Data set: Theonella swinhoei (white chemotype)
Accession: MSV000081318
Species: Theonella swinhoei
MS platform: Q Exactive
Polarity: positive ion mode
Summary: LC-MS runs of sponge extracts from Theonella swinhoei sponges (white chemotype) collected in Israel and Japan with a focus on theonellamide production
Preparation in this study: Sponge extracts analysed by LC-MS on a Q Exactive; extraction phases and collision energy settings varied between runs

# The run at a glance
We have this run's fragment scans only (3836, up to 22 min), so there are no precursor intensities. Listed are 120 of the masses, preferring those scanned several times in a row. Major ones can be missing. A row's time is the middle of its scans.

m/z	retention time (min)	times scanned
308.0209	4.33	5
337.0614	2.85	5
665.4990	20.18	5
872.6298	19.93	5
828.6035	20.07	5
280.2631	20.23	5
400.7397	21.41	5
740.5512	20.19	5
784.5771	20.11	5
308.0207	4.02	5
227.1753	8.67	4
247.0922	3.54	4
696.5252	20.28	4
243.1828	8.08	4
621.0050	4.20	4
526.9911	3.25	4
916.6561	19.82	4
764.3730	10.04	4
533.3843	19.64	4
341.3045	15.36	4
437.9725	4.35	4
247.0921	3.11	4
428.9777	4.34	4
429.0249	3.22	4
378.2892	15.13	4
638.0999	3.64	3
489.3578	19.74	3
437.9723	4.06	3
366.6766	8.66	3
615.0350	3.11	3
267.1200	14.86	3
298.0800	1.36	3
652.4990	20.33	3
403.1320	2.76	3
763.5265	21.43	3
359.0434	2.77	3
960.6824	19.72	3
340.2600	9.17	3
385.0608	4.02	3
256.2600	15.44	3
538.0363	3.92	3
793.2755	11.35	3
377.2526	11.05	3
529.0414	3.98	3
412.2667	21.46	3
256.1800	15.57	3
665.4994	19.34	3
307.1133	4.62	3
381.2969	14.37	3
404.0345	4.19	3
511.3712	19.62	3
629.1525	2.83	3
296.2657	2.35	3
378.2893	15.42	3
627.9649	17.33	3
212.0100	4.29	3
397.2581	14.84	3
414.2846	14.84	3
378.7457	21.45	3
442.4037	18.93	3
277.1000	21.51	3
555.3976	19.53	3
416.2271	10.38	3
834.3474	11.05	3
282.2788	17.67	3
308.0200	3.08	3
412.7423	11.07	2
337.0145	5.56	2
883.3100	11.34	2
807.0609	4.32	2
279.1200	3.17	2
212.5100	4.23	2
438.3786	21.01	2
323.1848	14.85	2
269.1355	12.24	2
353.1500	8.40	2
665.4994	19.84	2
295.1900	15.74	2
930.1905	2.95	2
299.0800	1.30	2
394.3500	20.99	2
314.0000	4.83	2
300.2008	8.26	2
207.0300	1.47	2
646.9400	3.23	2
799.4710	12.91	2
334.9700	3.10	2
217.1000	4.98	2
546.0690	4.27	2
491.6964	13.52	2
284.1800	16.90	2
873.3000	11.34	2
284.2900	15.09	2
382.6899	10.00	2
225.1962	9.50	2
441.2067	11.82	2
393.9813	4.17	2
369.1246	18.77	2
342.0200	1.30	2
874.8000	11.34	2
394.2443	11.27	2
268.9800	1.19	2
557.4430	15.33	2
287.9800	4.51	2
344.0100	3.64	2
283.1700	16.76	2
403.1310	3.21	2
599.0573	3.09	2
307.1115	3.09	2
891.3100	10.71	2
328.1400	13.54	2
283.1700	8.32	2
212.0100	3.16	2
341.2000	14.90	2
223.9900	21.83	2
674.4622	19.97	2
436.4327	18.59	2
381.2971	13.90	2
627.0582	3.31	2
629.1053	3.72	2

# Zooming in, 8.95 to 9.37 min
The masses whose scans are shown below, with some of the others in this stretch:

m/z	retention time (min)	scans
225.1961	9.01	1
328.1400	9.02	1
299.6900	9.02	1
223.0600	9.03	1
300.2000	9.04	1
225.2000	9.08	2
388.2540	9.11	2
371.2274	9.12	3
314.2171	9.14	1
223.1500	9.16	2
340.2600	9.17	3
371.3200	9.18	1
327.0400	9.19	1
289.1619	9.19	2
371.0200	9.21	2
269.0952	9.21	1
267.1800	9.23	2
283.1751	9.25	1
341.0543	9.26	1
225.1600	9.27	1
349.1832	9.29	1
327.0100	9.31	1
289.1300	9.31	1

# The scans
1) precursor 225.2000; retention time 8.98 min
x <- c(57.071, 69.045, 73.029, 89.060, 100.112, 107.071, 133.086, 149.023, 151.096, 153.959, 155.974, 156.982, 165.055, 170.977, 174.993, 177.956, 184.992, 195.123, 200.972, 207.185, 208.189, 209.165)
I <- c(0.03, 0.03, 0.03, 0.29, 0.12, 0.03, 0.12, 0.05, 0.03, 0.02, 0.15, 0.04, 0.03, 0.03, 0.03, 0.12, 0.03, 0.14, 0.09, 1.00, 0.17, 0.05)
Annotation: Unknown.

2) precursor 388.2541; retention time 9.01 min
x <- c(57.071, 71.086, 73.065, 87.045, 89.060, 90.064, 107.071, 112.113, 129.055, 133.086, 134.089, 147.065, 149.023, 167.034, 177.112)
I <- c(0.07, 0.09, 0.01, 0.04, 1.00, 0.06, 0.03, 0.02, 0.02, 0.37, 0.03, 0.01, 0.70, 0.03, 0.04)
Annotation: Likely Octaethylene glycol, OCCOCCOCCOCCOCCOCCOCCOCCO or a close isomer (C16H34O9, [M+NH4]+).
Annotated peaks: 57.071 = C4H9+ | 71.086 = C5H11+ | 87.045 = C4H7O2+ | 89.060 = C4H9O2+ | 133.086 = C6H13O3+ | 149.023 = C8H5O3+ | 177.112 = C8H17O4+
Structure candidates for C16H34O9 [M+NH4]+, most likely first: 0.34 Octaethylene glycol, OCCOCCOCCOCCOCCOCCOCCOCCO | 0.66 other

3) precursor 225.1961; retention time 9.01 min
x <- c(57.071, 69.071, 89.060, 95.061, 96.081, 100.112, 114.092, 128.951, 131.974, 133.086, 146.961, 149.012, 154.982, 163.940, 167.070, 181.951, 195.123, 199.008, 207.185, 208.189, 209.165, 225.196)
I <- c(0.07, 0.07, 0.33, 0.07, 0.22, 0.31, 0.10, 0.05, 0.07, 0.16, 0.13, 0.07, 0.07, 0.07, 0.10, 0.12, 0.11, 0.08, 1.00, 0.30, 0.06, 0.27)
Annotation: Ion C13H25N2O+, likely [M+H]+ of C13H24N2O; structure open.
Annotated peaks: 57.071 = C4H9+ | 69.071 = C5H9+ | 95.061 = C5H7N2+ | 96.081 = C6H10N+ | 100.112 = C6H14N+ | 114.092 = C6H12NO+ | 207.185 = C13H23N2+ (loss of H2O) | 209.165 = C12H21N2O+ (loss of CH4) | 225.196 = C13H25N2O+ (precursor)

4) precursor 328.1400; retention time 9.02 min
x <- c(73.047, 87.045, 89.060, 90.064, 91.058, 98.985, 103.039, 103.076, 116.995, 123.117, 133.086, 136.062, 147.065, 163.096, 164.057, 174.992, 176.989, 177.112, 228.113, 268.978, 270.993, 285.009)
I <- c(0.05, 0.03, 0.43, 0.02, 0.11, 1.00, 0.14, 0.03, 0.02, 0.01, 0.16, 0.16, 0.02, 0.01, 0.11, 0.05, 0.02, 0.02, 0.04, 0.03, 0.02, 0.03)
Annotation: Low-mass fragments fit 133.086 C6H13O3+, 103.039 C4H7O3+, 89.060 C4H9O2+.

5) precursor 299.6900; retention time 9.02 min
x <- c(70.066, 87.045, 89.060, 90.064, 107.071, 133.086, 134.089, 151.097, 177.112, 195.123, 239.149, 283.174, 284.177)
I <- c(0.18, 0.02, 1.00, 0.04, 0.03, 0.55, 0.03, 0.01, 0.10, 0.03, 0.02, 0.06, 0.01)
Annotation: Low-mass fragments fit 89.060 C4H9O2+, 70.066 C4H8N+.

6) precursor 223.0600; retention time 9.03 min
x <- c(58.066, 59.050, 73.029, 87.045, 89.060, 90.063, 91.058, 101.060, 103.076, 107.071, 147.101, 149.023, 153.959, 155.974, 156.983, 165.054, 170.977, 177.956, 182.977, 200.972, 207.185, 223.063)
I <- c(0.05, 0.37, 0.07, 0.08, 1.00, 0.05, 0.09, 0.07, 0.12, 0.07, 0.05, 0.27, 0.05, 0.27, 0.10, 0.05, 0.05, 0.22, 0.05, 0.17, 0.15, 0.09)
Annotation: Ion formula probably C11H11O5+.

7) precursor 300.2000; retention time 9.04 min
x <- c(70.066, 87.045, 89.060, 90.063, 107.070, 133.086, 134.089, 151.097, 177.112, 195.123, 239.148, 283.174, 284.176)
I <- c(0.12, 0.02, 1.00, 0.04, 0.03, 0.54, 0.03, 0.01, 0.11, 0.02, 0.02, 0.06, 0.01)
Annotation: [M+NH4]+ of C12H26O7: Hexaethylene glycol, OCCOCCOCCOCCOCCOCCO. Class: Organooxygen compounds.
Annotated peaks: 89.060 = C4H9O2+ | 133.086 = C6H13O3+
Structure candidates for C12H26O7 [M+NH4]+, most likely first: 0.93 Hexaethylene glycol, OCCOCCOCCOCCOCCOCCO | 0.07 other

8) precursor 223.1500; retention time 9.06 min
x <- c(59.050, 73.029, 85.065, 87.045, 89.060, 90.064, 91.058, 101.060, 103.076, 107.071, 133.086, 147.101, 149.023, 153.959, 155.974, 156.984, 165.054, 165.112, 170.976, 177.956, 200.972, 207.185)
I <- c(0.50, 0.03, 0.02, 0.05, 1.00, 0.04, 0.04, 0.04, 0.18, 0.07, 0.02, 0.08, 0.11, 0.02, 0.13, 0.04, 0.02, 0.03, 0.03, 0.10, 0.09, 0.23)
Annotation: Low-mass fragments fit 59.050 C3H7O+.

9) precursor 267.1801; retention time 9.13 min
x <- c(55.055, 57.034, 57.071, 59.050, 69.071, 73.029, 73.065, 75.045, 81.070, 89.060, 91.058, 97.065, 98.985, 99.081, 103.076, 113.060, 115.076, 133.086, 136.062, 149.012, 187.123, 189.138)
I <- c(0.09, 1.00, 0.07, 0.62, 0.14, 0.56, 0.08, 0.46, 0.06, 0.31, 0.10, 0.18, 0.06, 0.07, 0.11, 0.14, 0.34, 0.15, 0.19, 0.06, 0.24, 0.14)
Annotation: Ion C12H27O6+, likely [M+H]+ of C12H26O6; structure open.
Annotated peaks: 55.055 = C4H7+ | 57.034 = C3H5O+ | 57.071 = C4H9+ | 59.050 = C3H7O+ | 69.071 = C5H9+ | 73.029 = C3H5O2+ | 73.065 = C4H9O+ | 75.045 = C3H7O2+ | 81.070 = C6H9+ | 89.060 = C4H9O2+ | 97.065 = C6H9O+ | 99.081 = C6H11O+ | 103.076 = C5H11O2+ | 113.060 = C6H9O2+ | 115.076 = C6H11O2+ | 133.086 = C6H13O3+
Structure candidates for C12H26O6 [M+H]+, most likely first: 0.09 1-[2,3-bis(2-hydroxypropoxy)propoxy]propan-2-ol, CC(O)COCC(COCC(C)O)OCC(C)O | 0.06 3-[2,3-bis(3-hydroxypropoxy)propoxy]propan-1-ol, OCCCOCC(COCCCO)OCCCO | 0.85 other

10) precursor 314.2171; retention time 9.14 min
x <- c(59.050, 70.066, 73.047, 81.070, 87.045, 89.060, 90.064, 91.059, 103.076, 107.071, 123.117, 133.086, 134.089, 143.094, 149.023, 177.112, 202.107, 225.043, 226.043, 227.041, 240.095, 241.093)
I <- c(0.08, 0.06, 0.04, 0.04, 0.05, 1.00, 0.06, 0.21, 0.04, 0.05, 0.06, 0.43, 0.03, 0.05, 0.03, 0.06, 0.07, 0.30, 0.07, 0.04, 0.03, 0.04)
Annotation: Ion C13H32NO7+, likely [M+NH4]+ of C13H28O7; structure open.
Annotated peaks: 59.050 = C3H7O+ | 81.070 = C6H9+ | 87.045 = C4H7O2+ | 89.060 = C4H9O2+ | 107.071 = C4H11O3+ | 123.117 = C9H15+ | 133.086 = C6H13O3+
Structure candidates for C13H28O7 [M+NH4]+, most likely first: 0.35 hexaethylene glycol monomethyl ether, COCCOCCOCCOCCOCCOCCO | 0.65 other

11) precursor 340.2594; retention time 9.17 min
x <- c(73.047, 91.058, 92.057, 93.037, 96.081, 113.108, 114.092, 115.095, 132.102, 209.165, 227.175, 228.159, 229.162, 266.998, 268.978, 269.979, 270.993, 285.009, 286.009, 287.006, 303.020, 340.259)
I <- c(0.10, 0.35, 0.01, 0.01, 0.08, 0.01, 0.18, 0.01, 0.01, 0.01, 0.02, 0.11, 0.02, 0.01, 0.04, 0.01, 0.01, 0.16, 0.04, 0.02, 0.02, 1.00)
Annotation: Low-mass fragments fit 114.092 C6H12NO+, 96.081 C6H10N+.

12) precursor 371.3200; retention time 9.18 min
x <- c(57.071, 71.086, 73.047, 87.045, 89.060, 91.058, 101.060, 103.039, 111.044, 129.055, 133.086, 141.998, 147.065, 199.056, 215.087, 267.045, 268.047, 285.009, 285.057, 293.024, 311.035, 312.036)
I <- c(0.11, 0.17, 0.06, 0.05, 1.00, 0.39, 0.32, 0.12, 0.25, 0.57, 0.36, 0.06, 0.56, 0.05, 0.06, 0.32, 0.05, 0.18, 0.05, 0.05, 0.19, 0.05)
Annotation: Low-mass fragments fit 129.055 C6H9O3+, 111.044 C6H7O2+, 103.039 C4H7O3+, 101.060 C5H9O2+, 89.060 C4H9O2+, 71.086 C5H11+.

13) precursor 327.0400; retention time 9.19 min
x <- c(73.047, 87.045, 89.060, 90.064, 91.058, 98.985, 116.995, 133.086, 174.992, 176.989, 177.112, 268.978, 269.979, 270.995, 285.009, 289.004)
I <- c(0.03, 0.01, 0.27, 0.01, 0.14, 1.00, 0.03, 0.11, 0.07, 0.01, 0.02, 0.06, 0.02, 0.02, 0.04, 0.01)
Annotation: Low-mass fragments fit 133.086 C6H13O3+, 89.060 C4H9O2+.

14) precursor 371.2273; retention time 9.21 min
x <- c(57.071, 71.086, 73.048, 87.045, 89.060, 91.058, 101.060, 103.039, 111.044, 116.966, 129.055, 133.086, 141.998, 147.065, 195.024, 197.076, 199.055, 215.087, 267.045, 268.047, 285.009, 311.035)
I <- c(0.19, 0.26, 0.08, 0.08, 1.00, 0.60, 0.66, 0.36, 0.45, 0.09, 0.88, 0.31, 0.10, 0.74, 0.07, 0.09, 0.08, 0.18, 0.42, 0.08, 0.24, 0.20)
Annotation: [M+H]+ of C16H34O9; a weak lead is Octaethylene glycol, OCCOCCOCCOCCOCCOCCOCCOCCO or something close to it. Another ion of the same compound would help confirm this.
Annotated peaks: 57.071 = C4H9+ | 71.086 = C5H11+ | 87.045 = C4H7O2+ | 89.060 = C4H9O2+ | 101.060 = C5H9O2+ | 103.039 = C4H7O3+ | 111.044 = C6H7O2+ | 129.055 = C6H9O3+ | 133.086 = C6H13O3+ | 147.065 = C6H11O4+

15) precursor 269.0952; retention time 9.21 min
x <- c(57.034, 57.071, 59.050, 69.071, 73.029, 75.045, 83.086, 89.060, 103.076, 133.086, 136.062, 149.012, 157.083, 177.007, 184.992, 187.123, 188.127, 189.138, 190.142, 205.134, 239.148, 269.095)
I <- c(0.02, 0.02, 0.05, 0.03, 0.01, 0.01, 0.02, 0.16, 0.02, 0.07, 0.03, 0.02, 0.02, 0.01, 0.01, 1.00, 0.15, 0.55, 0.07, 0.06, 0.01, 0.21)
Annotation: Ion C12H17N2O3S+, likely [M+H]+ of C12H16N2O3S; structure open.
Annotated peaks: 59.050 = C3H7O+ | 187.123 = C12H15N2+ (loss of H2O3S) | 189.138 = C12H17N2+ (loss of SO3) | 205.134 = C12H17N2O+ (loss of O2S) | 269.095 = C12H17N2O3S+ (precursor)

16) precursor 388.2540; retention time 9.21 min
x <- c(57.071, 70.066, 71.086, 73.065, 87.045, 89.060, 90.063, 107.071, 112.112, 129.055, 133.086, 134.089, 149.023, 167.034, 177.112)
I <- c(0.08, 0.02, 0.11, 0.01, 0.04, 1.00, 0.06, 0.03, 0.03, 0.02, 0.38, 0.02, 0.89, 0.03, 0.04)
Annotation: Likely Octaethylene glycol, OCCOCCOCCOCCOCCOCCOCCOCCO or a close isomer (C16H34O9, [M+NH4]+).
Annotated peaks: 57.071 = C4H9+ | 71.086 = C5H11+ | 89.060 = C4H9O2+ | 133.086 = C6H13O3+ | 149.023 = C8H5O3+
Structure candidates for C16H34O9 [M+NH4]+, most likely first: 0.34 Octaethylene glycol, OCCOCCOCCOCCOCCOCCOCCOCCO | 0.66 other

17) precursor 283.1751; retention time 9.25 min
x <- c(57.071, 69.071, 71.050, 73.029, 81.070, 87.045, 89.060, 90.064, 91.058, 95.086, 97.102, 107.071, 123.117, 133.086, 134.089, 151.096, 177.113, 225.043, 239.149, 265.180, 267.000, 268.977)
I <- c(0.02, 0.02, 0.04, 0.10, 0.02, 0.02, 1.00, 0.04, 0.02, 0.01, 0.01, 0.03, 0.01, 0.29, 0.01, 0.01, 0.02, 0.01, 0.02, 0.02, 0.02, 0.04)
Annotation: Formula C12H26O7, ion [M+H]+. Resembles Hexaethylene glycol (OCCOCCOCCOCCOCCOCCO) but not peak for peak; possibly an isomer. Belongs to Organic oxygen compounds > Organooxygen compounds.
Annotated peaks: 87.045 = C4H7O2+ | 89.060 = C4H9O2+ | 133.086 = C6H13O3+ | 151.096 = C6H15O4+ | 177.113 = C8H17O4+ | 239.149 = C10H23O6+ (loss of C2H4O)

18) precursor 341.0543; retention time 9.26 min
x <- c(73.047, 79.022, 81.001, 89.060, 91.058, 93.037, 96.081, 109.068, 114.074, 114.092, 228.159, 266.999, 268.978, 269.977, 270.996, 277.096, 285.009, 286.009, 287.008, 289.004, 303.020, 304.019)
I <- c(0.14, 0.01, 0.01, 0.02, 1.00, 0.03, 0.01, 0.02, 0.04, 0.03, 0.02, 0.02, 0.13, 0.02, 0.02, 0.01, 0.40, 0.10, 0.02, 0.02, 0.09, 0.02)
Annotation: Formula candidates: C12H13N4O6S+, score 0.16.

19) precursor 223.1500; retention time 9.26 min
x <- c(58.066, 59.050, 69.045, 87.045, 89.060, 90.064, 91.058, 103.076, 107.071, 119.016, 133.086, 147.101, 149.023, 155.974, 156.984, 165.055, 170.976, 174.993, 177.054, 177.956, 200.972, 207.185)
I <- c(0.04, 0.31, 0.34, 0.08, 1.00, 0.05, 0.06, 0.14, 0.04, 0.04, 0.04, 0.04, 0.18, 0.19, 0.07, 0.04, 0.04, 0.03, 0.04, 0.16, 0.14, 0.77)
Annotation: Low-mass fragments fit 89.060 C4H9O2+.

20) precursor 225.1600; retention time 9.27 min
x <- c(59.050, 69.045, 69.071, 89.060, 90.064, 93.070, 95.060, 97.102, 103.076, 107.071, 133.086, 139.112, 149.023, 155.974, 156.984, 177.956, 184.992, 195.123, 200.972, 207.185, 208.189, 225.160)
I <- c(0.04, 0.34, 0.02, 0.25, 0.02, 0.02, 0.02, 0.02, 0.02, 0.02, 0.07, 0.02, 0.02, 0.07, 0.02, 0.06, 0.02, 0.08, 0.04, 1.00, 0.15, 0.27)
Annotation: Low-mass fragments fit 89.060 C4H9O2+, 69.045 C3H5N2+.

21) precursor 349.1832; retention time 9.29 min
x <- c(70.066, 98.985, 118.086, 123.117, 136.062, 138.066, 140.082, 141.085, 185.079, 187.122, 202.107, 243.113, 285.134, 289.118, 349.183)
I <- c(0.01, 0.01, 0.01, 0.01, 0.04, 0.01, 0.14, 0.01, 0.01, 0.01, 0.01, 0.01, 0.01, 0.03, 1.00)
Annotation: Low-mass fragments fit 136.062 C5H6N5+, 123.117 C9H15+, 118.086 C5H12NO2+, 70.066 C4H8N+.

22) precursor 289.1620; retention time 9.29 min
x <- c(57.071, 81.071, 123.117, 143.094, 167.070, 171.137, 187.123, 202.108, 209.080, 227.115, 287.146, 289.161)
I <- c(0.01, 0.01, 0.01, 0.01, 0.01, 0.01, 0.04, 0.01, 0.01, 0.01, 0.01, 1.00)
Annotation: Appears at about the same time as scan 9, and the two masses fit one molecule, C12H26O6, as [M+H]+ there and [M+Na]+ here. Going by this scan only: Low-mass fragments fit 123.117 C9H15+, 81.071 C6H9+.

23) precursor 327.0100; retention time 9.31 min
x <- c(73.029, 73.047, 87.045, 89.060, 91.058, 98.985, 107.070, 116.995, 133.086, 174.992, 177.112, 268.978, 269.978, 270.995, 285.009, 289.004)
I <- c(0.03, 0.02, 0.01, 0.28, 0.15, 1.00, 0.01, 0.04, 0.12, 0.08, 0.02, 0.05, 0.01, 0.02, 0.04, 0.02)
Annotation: Low-mass fragments fit 89.060 C4H9O2+.

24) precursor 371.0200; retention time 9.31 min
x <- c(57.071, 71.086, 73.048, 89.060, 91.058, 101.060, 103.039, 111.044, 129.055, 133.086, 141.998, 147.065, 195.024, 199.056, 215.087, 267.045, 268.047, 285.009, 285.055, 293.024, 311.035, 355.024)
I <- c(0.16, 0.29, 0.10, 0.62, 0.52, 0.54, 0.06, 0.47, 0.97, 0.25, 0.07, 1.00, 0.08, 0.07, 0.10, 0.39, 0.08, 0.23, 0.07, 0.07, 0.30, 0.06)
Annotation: Low-mass fragments fit 133.086 C6H13O3+, 129.055 C6H9O3+, 111.044 C6H7O2+, 103.039 C4H7O3+, 101.060 C5H9O2+, 89.060 C4H9O2+, 71.086 C5H11+.

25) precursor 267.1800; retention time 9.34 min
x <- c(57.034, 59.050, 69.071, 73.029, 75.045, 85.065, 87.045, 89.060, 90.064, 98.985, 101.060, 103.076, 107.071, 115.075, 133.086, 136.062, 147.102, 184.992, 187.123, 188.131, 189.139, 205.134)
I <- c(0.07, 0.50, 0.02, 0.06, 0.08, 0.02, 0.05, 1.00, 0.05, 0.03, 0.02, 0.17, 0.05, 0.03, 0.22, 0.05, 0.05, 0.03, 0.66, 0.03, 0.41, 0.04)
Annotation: Ion C12H27O6+, likely [M+H]+ of C12H26O6; structure open. Class: Organooxygen compounds.
Annotated peaks: 57.034 = C3H5O+ | 59.050 = C3H7O+ | 73.029 = C3H5O2+ | 75.045 = C3H7O2+ | 87.045 = C4H7O2+ | 89.060 = C4H9O2+ | 103.076 = C5H11O2+ | 107.071 = C4H11O3+ | 133.086 = C6H13O3+ | 147.102 = C7H15O3+
Structure candidates for C12H26O6 [M+H]+, most likely first: 0.08 CC(O)COCCOCCOCCOCC(C)O | 0.05 CC(CO)OCCOCCOCCOC(C)CO | 0.05 OCCCOCCOCCOCCOCCCO | 0.04 CC(CO)OCC(C)OCCOCCOCCO (in silico) | 0.03 CC(O)COC(C)COCCOCCOCCO (in silico) | 0.75 other

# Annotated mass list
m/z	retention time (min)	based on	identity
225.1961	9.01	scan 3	probably C13H24N2O [M+H]+
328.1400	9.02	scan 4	unknown
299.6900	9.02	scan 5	unknown
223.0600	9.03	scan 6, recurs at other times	tentatively C11H11O5+ (perhaps background, or a peak's tail)
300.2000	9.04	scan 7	Hexaethylene glycol, C12H26O7 [M+NH4]+, usually a lab contaminant
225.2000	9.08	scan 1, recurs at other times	unknown (perhaps background, or a peak's tail)
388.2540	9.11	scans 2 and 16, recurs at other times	likely Octaethylene glycol or an isomer, C16H34O9 [M+NH4]+, usually a lab contaminant (perhaps background, or a peak's tail)
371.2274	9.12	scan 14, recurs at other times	tentatively Octaethylene glycol or an isomer, C16H34O9 [M+H]+, usually a lab contaminant (perhaps background, or a peak's tail)
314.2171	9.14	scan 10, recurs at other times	probably C13H28O7 [M+NH4]+ (perhaps background, or a peak's tail)
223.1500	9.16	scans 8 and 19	unknown
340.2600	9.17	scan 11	unknown
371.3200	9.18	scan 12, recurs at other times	unknown (perhaps background, or a peak's tail)
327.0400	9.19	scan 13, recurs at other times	unknown (perhaps background, or a peak's tail)
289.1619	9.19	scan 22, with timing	probably [M+Na]+ of the molecule that gives 267.1800 (C12H26O6)
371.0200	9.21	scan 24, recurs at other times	unknown (perhaps background, or a peak's tail)
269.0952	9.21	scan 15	probably C12H16N2O3S [M+H]+
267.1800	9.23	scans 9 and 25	probably C12H26O6 [M+H]+
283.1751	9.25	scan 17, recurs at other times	tentatively Hexaethylene glycol or an isomer, C12H26O7 [M+H]+, usually a lab contaminant (perhaps background, or a peak's tail)
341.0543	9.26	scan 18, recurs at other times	unknown (perhaps background, or a peak's tail)
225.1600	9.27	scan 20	unknown
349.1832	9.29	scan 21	unknown
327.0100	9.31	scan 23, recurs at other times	unknown (perhaps background, or a peak's tail)
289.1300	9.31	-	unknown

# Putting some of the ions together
- At 9.23 min, 2 masses probably come from one molecule, C12H26O6: 267.1800 [M+H]+ and 289.1619 [M+Na]+.